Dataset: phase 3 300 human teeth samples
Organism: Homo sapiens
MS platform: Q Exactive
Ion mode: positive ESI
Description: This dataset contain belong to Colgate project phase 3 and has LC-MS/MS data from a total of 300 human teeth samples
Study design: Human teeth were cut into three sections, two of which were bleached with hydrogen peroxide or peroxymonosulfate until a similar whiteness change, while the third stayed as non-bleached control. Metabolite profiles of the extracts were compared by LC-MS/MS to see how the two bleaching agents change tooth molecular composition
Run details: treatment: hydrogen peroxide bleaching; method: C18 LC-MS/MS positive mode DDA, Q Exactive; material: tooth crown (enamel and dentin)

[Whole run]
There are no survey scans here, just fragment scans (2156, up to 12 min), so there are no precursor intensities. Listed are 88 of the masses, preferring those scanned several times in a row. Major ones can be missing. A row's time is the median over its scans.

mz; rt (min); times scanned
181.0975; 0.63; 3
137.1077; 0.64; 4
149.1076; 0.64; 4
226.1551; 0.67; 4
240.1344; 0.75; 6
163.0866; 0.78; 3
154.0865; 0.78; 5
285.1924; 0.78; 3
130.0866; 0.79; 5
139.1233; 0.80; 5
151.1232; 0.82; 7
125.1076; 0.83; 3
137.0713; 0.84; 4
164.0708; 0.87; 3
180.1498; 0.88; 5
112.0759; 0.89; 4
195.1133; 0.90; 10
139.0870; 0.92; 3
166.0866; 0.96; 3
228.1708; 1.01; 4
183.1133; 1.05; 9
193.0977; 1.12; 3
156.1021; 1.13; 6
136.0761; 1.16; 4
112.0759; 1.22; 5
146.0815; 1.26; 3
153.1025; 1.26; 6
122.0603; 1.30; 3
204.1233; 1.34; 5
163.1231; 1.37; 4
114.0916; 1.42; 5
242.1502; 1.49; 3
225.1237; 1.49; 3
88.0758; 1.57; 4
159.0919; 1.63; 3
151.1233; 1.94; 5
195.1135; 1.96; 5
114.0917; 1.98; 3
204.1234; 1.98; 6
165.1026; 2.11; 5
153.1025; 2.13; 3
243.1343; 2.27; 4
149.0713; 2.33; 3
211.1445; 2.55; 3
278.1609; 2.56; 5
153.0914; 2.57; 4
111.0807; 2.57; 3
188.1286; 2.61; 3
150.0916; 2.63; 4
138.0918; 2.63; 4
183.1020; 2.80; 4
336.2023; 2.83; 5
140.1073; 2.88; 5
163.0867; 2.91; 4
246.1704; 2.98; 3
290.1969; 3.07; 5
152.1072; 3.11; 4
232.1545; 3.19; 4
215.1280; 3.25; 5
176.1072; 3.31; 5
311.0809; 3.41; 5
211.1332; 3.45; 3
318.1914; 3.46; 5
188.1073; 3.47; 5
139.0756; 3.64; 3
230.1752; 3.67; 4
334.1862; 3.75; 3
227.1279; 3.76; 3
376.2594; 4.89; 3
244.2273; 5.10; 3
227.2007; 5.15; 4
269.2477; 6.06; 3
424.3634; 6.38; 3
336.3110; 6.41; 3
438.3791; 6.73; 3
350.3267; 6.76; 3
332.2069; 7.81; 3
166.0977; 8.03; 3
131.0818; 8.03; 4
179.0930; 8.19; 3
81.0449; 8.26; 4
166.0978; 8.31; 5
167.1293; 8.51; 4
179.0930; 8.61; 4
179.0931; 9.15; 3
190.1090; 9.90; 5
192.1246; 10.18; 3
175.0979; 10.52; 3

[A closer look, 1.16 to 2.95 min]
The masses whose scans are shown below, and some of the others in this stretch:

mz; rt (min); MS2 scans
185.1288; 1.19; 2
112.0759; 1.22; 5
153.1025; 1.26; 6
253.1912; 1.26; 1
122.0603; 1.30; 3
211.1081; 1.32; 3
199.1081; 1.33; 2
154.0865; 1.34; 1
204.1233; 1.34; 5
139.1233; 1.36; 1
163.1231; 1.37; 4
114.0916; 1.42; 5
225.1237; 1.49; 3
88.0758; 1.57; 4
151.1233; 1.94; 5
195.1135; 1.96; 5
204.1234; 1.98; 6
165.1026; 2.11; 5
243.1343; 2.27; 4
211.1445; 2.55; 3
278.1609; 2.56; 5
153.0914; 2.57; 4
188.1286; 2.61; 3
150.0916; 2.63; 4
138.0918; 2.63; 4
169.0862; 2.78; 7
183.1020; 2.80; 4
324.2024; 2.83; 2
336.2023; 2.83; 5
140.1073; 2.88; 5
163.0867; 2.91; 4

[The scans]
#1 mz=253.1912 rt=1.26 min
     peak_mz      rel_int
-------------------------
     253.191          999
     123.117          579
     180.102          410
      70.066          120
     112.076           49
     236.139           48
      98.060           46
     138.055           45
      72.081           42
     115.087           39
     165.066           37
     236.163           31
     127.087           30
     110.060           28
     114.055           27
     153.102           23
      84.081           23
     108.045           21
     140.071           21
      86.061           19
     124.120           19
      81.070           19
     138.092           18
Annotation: Composition C14H25N2O2+; not identified further.
Assigned peaks: 70.066 = C4H8N+ loss of C10H17NO2 | 72.081 = C4H10N+ loss of C10H15NO2 | 98.060 = C5H8NO+ loss of C9H17NO | 110.060 = C6H8NO+ loss of C8H17NO | 112.076 = C6H10NO+ loss of C8H15NO | 114.055 = C5H8NO2+ loss of C9H17N | 115.087 = C5H11N2O+ loss of C9H14O | 123.117 = C9H15+ loss of C5H10N2O2 | 127.087 = C6H11N2O+ loss of C8H14O | 138.055 = C7H8NO2+ loss of C7H17N | 180.102 = C10H14NO2+ loss of C4H11N | 253.191 = precursor

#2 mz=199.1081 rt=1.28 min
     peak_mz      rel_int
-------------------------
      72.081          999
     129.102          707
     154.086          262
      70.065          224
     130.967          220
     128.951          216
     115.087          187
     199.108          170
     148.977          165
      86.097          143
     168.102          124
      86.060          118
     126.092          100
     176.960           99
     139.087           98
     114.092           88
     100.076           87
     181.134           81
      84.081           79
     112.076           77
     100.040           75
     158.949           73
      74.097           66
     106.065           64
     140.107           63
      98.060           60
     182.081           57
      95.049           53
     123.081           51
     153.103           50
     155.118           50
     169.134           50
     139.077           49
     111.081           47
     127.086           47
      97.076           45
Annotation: Composition C9H15N2O3+; not identified further. Likely class: Carboxylic acids and derivatives.
Assigned peaks: 70.065 = C4H8N+ loss of C5H7NO3 | 72.081 = C4H10N+ loss of C5H5NO3 | 74.097 = C4H12N+ loss of C5H3NO3 | 84.081 = C5H10N+ loss of C4H5NO3 | 86.060 = C4H8NO+ loss of C5H7NO2 | 86.097 = C5H12N+ loss of C4H3NO3 | 95.049 = C6H7O+ loss of C3H8N2O2 | 97.076 = C5H9N2+ loss of C4H6O3 | 98.060 = C5H8NO+ loss of C4H7NO2 | 100.040 = C4H6NO2+ loss of C5H9NO | 100.076 = C5H10NO+ loss of C4H5NO2 | 106.065 = C7H8N+ loss of C2H7NO3 | 111.081 = C7H11O+ loss of C2H4N2O2 | 112.076 = C6H10NO+ loss of C3H5NO2 | 114.092 = C6H12NO+ loss of C3H3NO2 | 115.087 = C5H11N2O+ loss of C4H4O2 | 123.081 = C8H11O+ loss of CH4N2O2 | 126.092 = C7H12NO+ loss of C2H3NO2 | 127.086 = C6H11N2O+ loss of C3H4O2 | 129.102 = C6H13N2O+ loss of C3H2O2 | 139.077 = C8H11O2+ loss of CH4N2O | 139.087 = C7H11N2O+ loss of C2H4O2 | 140.107 = C8H14NO+ loss of CHNO2 | 153.103 = C8H13N2O+ loss of CH2O2 | 154.086 = C8H12NO2+ loss of CH3NO | 155.118 = C8H15N2O+ loss of CO2 | 182.081 = C9H12NO3+ loss of NH3 | 199.108 = precursor

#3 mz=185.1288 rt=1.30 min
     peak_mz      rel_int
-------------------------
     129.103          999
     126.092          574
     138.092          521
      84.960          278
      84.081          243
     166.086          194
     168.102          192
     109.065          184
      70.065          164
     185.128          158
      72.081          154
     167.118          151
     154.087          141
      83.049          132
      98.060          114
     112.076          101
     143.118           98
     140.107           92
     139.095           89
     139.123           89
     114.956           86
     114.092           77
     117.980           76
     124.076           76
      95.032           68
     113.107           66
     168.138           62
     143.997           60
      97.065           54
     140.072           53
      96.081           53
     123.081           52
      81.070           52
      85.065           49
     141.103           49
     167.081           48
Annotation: Composition C9H17N2O2+; not identified further.
Assigned peaks: 70.065 = C4H8N+ loss of C5H9NO2 | 72.081 = C4H10N+ loss of C5H7NO2 | 81.070 = C6H9+ loss of C3H8N2O2 | 83.049 = C5H7O+ loss of C4H10N2O | 84.081 = C5H10N+ loss of C4H7NO2 | 85.065 = C5H9O+ loss of C4H8N2O | 96.081 = C6H10N+ loss of C3H7NO2 | 97.065 = C6H9O+ loss of C3H8N2O | 98.060 = C5H8NO+ loss of C4H9NO | 109.065 = C7H9O+ loss of C2H8N2O | 112.076 = C6H10NO+ loss of C3H7NO | 113.107 = C6H13N2+ loss of C3H4O2 | 114.092 = C6H12NO+ loss of C3H5NO | 123.081 = C8H11O+ loss of CH6N2O | 124.076 = C7H10NO+ loss of C2H7NO | 126.092 = C7H12NO+ loss of C2H5NO | 129.103 = C6H13N2O+ loss of C3H4O | 138.092 = C8H12NO+ loss of CH5NO | 139.123 = C8H15N2+ loss of CH2O2 | 140.072 = C7H10NO2+ loss of C2H7N | 140.107 = C8H14NO+ loss of CH3NO | 141.103 = C7H13N2O+ loss of C2H4O | 143.118 = C7H15N2O+ loss of C2H2O | 154.087 = C8H12NO2+ loss of CH5N | 167.118 = C9H15N2O+ loss of H2O | 168.102 = C9H14NO2+ loss of NH3 | 185.128 = precursor

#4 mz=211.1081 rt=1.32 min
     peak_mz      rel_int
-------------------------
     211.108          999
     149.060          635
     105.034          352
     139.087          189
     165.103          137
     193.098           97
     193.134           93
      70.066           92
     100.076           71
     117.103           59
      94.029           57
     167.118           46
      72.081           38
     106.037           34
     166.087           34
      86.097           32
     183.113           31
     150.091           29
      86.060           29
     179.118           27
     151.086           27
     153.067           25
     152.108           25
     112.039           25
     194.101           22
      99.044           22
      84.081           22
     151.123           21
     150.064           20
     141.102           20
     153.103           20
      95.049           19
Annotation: C10H15N2O3+; most likely C10H14N2O3 as [M+H]+. No structure assigned.
Assigned peaks: 70.066 = C4H8N+ loss of C6H7NO3 | 72.081 = C4H10N+ loss of C6H5NO3 | 86.060 = C4H8NO+ loss of C6H7NO2 | 86.097 = C5H12N+ loss of C5H3NO3 | 94.029 = C5H4NO+ loss of C5H11NO2 | 100.076 = C5H10NO+ loss of C5H5NO2 | 105.034 = C7H5O+ loss of C3H10N2O2 | 139.087 = C7H11N2O+ loss of C3H4O2 | 149.060 = C9H9O2+ loss of CH6N2O | 150.091 = C9H12NO+ loss of CH3NO2 | 151.086 = C8H11N2O+ loss of C2H4O2 | 153.067 = C7H9N2O2+ loss of C3H6O | 165.103 = C9H13N2O+ loss of CH2O2 | 166.087 = C9H12NO2+ loss of CH3NO | 167.118 = C9H15N2O+ loss of CO2 | 183.113 = C9H15N2O2+ loss of CO | 193.098 = C10H13N2O2+ loss of H2O | 211.108 = precursor
Candidates for C10H14N2O3 [M+H]+, with the chance of each: Cyclic-Pro-hyp, O=C1C2CC(O)CN2C(=O)C2CCCN12: 4% | 3-methyl-2-(1H-pyrrole-2-carbonylamino)butanoic acid, CC(C)C(NC(=O)c1ccc[nH]1)C(=O)O: 4% | Pelopurin A, O=C1C2CCCN2C(=O)C2(O)CCCN12: 3% | something else: 89%

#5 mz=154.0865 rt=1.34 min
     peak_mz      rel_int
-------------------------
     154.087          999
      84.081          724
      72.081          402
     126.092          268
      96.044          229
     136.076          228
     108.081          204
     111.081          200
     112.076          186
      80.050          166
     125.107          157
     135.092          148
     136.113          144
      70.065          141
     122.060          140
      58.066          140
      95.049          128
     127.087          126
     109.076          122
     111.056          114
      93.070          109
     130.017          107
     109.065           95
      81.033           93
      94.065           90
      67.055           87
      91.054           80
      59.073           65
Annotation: Composition C8H12NO2+; not identified further.
Assigned peaks: 58.066 = C3H8N+ loss of C5H4O2 | 67.055 = C5H7+ loss of C3H5NO2 | 70.065 = C4H8N+ loss of C4H4O2 | 72.081 = C4H10N+ loss of C4H2O2 | 80.050 = C5H6N+ loss of C3H6O2 | 81.033 = C5H5O+ loss of C3H7NO | 84.081 = C5H10N+ loss of C3H2O2 | 91.054 = C7H7+ loss of CH5NO2 | 93.070 = C7H9+ loss of CH3NO2 | 94.065 = C6H8N+ loss of C2H4O2 | 95.049 = C6H7O+ loss of C2H5NO | 96.044 = C5H6NO+ loss of C3H6O | 108.081 = C7H10N+ loss of CH2O2 | 109.065 = C7H9O+ loss of CH3NO | 111.081 = C7H11O+ loss of HNCO | 112.076 = C6H10NO+ loss of C2H2O | 122.060 = C7H8NO+ loss of CH4O | 126.092 = C7H12NO+ loss of CO | 136.076 = C8H10NO+ loss of H2O | 154.087 = precursor

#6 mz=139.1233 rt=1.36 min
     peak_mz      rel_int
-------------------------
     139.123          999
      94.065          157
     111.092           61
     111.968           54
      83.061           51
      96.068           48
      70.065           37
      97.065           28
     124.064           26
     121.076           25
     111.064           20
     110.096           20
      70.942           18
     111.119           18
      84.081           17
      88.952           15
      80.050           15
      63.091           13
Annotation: Composition C8H15N2+; not identified further.
Assigned peaks: 70.065 = C4H8N+ loss of C4H7N | 80.050 = C5H6N+ loss of C3H9N | 83.061 = C4H7N2+ loss of C4H8 | 84.081 = C5H10N+ loss of C3H5N | 94.065 = C6H8N+ loss of C2H7N | 110.096 = C7H12N+ loss of CH3N | 111.092 = C6H11N2+ loss of C2H4 | 139.123 = precursor

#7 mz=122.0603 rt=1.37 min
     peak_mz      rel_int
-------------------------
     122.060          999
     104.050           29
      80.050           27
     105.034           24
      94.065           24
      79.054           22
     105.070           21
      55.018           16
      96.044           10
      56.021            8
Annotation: Composition C7H8NO+; not identified further.
Assigned peaks: 55.018 = C3H3O+ loss of C4H5N | 79.054 = C6H7+ loss of HNCO | 80.050 = C5H6N+ loss of C2H2O | 94.065 = C6H8N+ loss of CO | 96.044 = C5H6NO+ loss of C2H2 | 104.050 = C7H6N+ loss of H2O | 105.034 = C7H5O+ loss of NH3 | 122.060 = precursor

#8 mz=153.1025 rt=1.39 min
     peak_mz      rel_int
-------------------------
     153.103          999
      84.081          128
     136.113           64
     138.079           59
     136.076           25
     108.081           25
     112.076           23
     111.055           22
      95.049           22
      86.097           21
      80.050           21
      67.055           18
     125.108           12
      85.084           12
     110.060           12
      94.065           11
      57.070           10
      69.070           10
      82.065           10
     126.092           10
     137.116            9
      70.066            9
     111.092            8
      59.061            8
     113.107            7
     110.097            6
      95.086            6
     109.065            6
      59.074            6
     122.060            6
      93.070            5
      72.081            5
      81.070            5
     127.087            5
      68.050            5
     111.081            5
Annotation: C8H13N2O+; most likely C8H12N2O as [M+H]+. No structure assigned.
Assigned peaks: 57.070 = C4H9+ loss of C4H4N2O | 59.061 = C2H7N2+ loss of C6H6O | 67.055 = C5H7+ loss of C3H6N2O | 68.050 = C4H6N+ loss of C4H7NO | 69.070 = C5H9+ loss of C3H4N2O | 70.066 = C4H8N+ loss of C4H5NO | 72.081 = C4H10N+ loss of C4H3NO | 80.050 = C5H6N+ loss of C3H7NO | 81.070 = C6H9+ loss of C2H4N2O | 82.065 = C5H8N+ loss of C3H5NO | 84.081 = C5H10N+ loss of C3H3NO | 86.097 = C5H12N+ loss of C3HNO | 93.070 = C7H9+ loss of CH4N2O | 94.065 = C6H8N+ loss of C2H5NO | 95.049 = C6H7O+ loss of C2H6N2 | 95.086 = C7H11+ loss of CH2N2O | 108.081 = C7H10N+ loss of CH3NO | 109.065 = C7H9O+ loss of CH4N2 | 110.060 = C6H8NO+ loss of C2H5N | 110.097 = C7H12N+ loss of HNCO | 111.055 = C5H7N2O+ loss of C3H6 | 111.092 = C6H11N2+ loss of C2H2O | 112.076 = C6H10NO+ loss of C2H3N | 122.060 = C7H8NO+ loss of CH5N | 125.108 = C7H13N2+ loss of CO | 126.092 = C7H12NO+ loss of HCN | 127.087 = C6H11N2O+ loss of C2H2 | 136.076 = C8H10NO+ loss of NH3 | 138.079 = C7H10N2O+• | 153.103 = precursor

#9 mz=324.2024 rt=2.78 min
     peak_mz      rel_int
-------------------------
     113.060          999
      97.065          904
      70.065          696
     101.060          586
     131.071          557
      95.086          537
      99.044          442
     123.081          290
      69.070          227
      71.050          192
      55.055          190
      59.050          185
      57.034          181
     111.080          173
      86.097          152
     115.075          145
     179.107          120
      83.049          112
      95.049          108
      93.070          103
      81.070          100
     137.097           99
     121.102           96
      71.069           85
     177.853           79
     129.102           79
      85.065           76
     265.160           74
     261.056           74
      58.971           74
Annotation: Composition C14H30NO7+; not identified further.
Assigned peaks: 55.055 = C4H7+ | 57.034 = C3H5O+ | 59.050 = C3H7O+ | 69.070 = C5H9+ | 71.050 = C4H7O+ | 81.070 = C6H9+ | 83.049 = C5H7O+ | 85.065 = C5H9O+ | 93.070 = C7H9+ | 95.049 = C6H7O+ | 95.086 = C7H11+ | 97.065 = C6H9O+ | 99.044 = C5H7O2+ | 101.060 = C5H9O2+ | 111.080 = C7H11O+ | 113.060 = C6H9O2+ | 115.075 = C6H11O2+ | 121.102 = C9H13+ | 123.081 = C8H11O+ | 131.071 = C6H11O3+ loss of C8H19NO4 | 179.107 = C11H15O2+

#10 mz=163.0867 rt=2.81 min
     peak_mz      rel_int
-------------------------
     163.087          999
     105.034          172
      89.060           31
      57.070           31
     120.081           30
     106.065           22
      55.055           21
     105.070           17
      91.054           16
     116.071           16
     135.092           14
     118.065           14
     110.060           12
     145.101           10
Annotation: C9H11N2O+; most likely C9H10N2O as [M+H]+. No structure assigned.
Assigned peaks: 55.055 = C4H7+ loss of C5H4N2O | 91.054 = C7H7+ loss of C2H4N2O | 105.034 = C7H5O+ loss of C2H6N2 | 105.070 = C8H9+ loss of CH2N2O | 106.065 = C7H8N+ loss of C2H3NO | 110.060 = C6H8NO+ loss of C3H3N | 118.065 = C8H8N+ loss of CH3NO | 120.081 = C8H10N+ loss of HNCO | 135.092 = C8H11N2+ loss of CO | 163.087 = precursor

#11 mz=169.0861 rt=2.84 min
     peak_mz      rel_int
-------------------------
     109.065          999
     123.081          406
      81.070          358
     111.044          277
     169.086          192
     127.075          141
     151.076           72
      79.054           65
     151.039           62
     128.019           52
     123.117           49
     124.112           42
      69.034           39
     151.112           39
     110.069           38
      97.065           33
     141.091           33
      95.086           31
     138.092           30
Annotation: Composition C9H13O3+; not identified further.
Assigned peaks: 79.054 = C6H7+ loss of C3H6O3 | 81.070 = C6H9+ loss of C3H4O3 | 109.065 = C7H9O+ loss of C2H4O2 | 111.044 = C6H7O2+ loss of C3H6O | 123.081 = C8H11O+ loss of CH2O2 | 127.075 = C7H11O2+ loss of C2H2O | 151.076 = C9H11O2+ loss of H2O | 169.086 = precursor

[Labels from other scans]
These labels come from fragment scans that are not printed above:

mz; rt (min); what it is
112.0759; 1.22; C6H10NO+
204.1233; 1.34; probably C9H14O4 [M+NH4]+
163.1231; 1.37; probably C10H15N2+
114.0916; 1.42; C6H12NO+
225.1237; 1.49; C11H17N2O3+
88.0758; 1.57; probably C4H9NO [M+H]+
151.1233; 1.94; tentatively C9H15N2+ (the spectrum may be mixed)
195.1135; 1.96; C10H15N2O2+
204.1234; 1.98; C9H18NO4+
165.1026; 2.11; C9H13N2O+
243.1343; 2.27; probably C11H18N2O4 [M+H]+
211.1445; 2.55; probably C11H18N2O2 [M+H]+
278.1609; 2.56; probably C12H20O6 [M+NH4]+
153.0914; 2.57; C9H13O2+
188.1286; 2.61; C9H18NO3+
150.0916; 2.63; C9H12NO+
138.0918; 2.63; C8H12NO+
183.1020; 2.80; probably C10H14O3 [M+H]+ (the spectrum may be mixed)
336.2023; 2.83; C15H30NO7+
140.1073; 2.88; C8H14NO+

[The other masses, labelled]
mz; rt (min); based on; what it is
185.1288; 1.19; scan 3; C9H17N2O2+
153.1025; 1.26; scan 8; probably C8H12N2O [M+H]+
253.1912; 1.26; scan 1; C14H25N2O2+
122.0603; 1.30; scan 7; C7H8NO+
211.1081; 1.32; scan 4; probably C10H14N2O3 [M+H]+
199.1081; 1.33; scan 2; C9H15N2O3+
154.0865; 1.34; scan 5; C8H12NO2+
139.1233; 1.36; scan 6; C8H15N2+
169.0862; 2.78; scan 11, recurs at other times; C9H13O3+ (perhaps background, or a peak's tail)
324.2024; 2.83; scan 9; C14H30NO7+
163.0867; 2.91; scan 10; probably C9H10N2O [M+H]+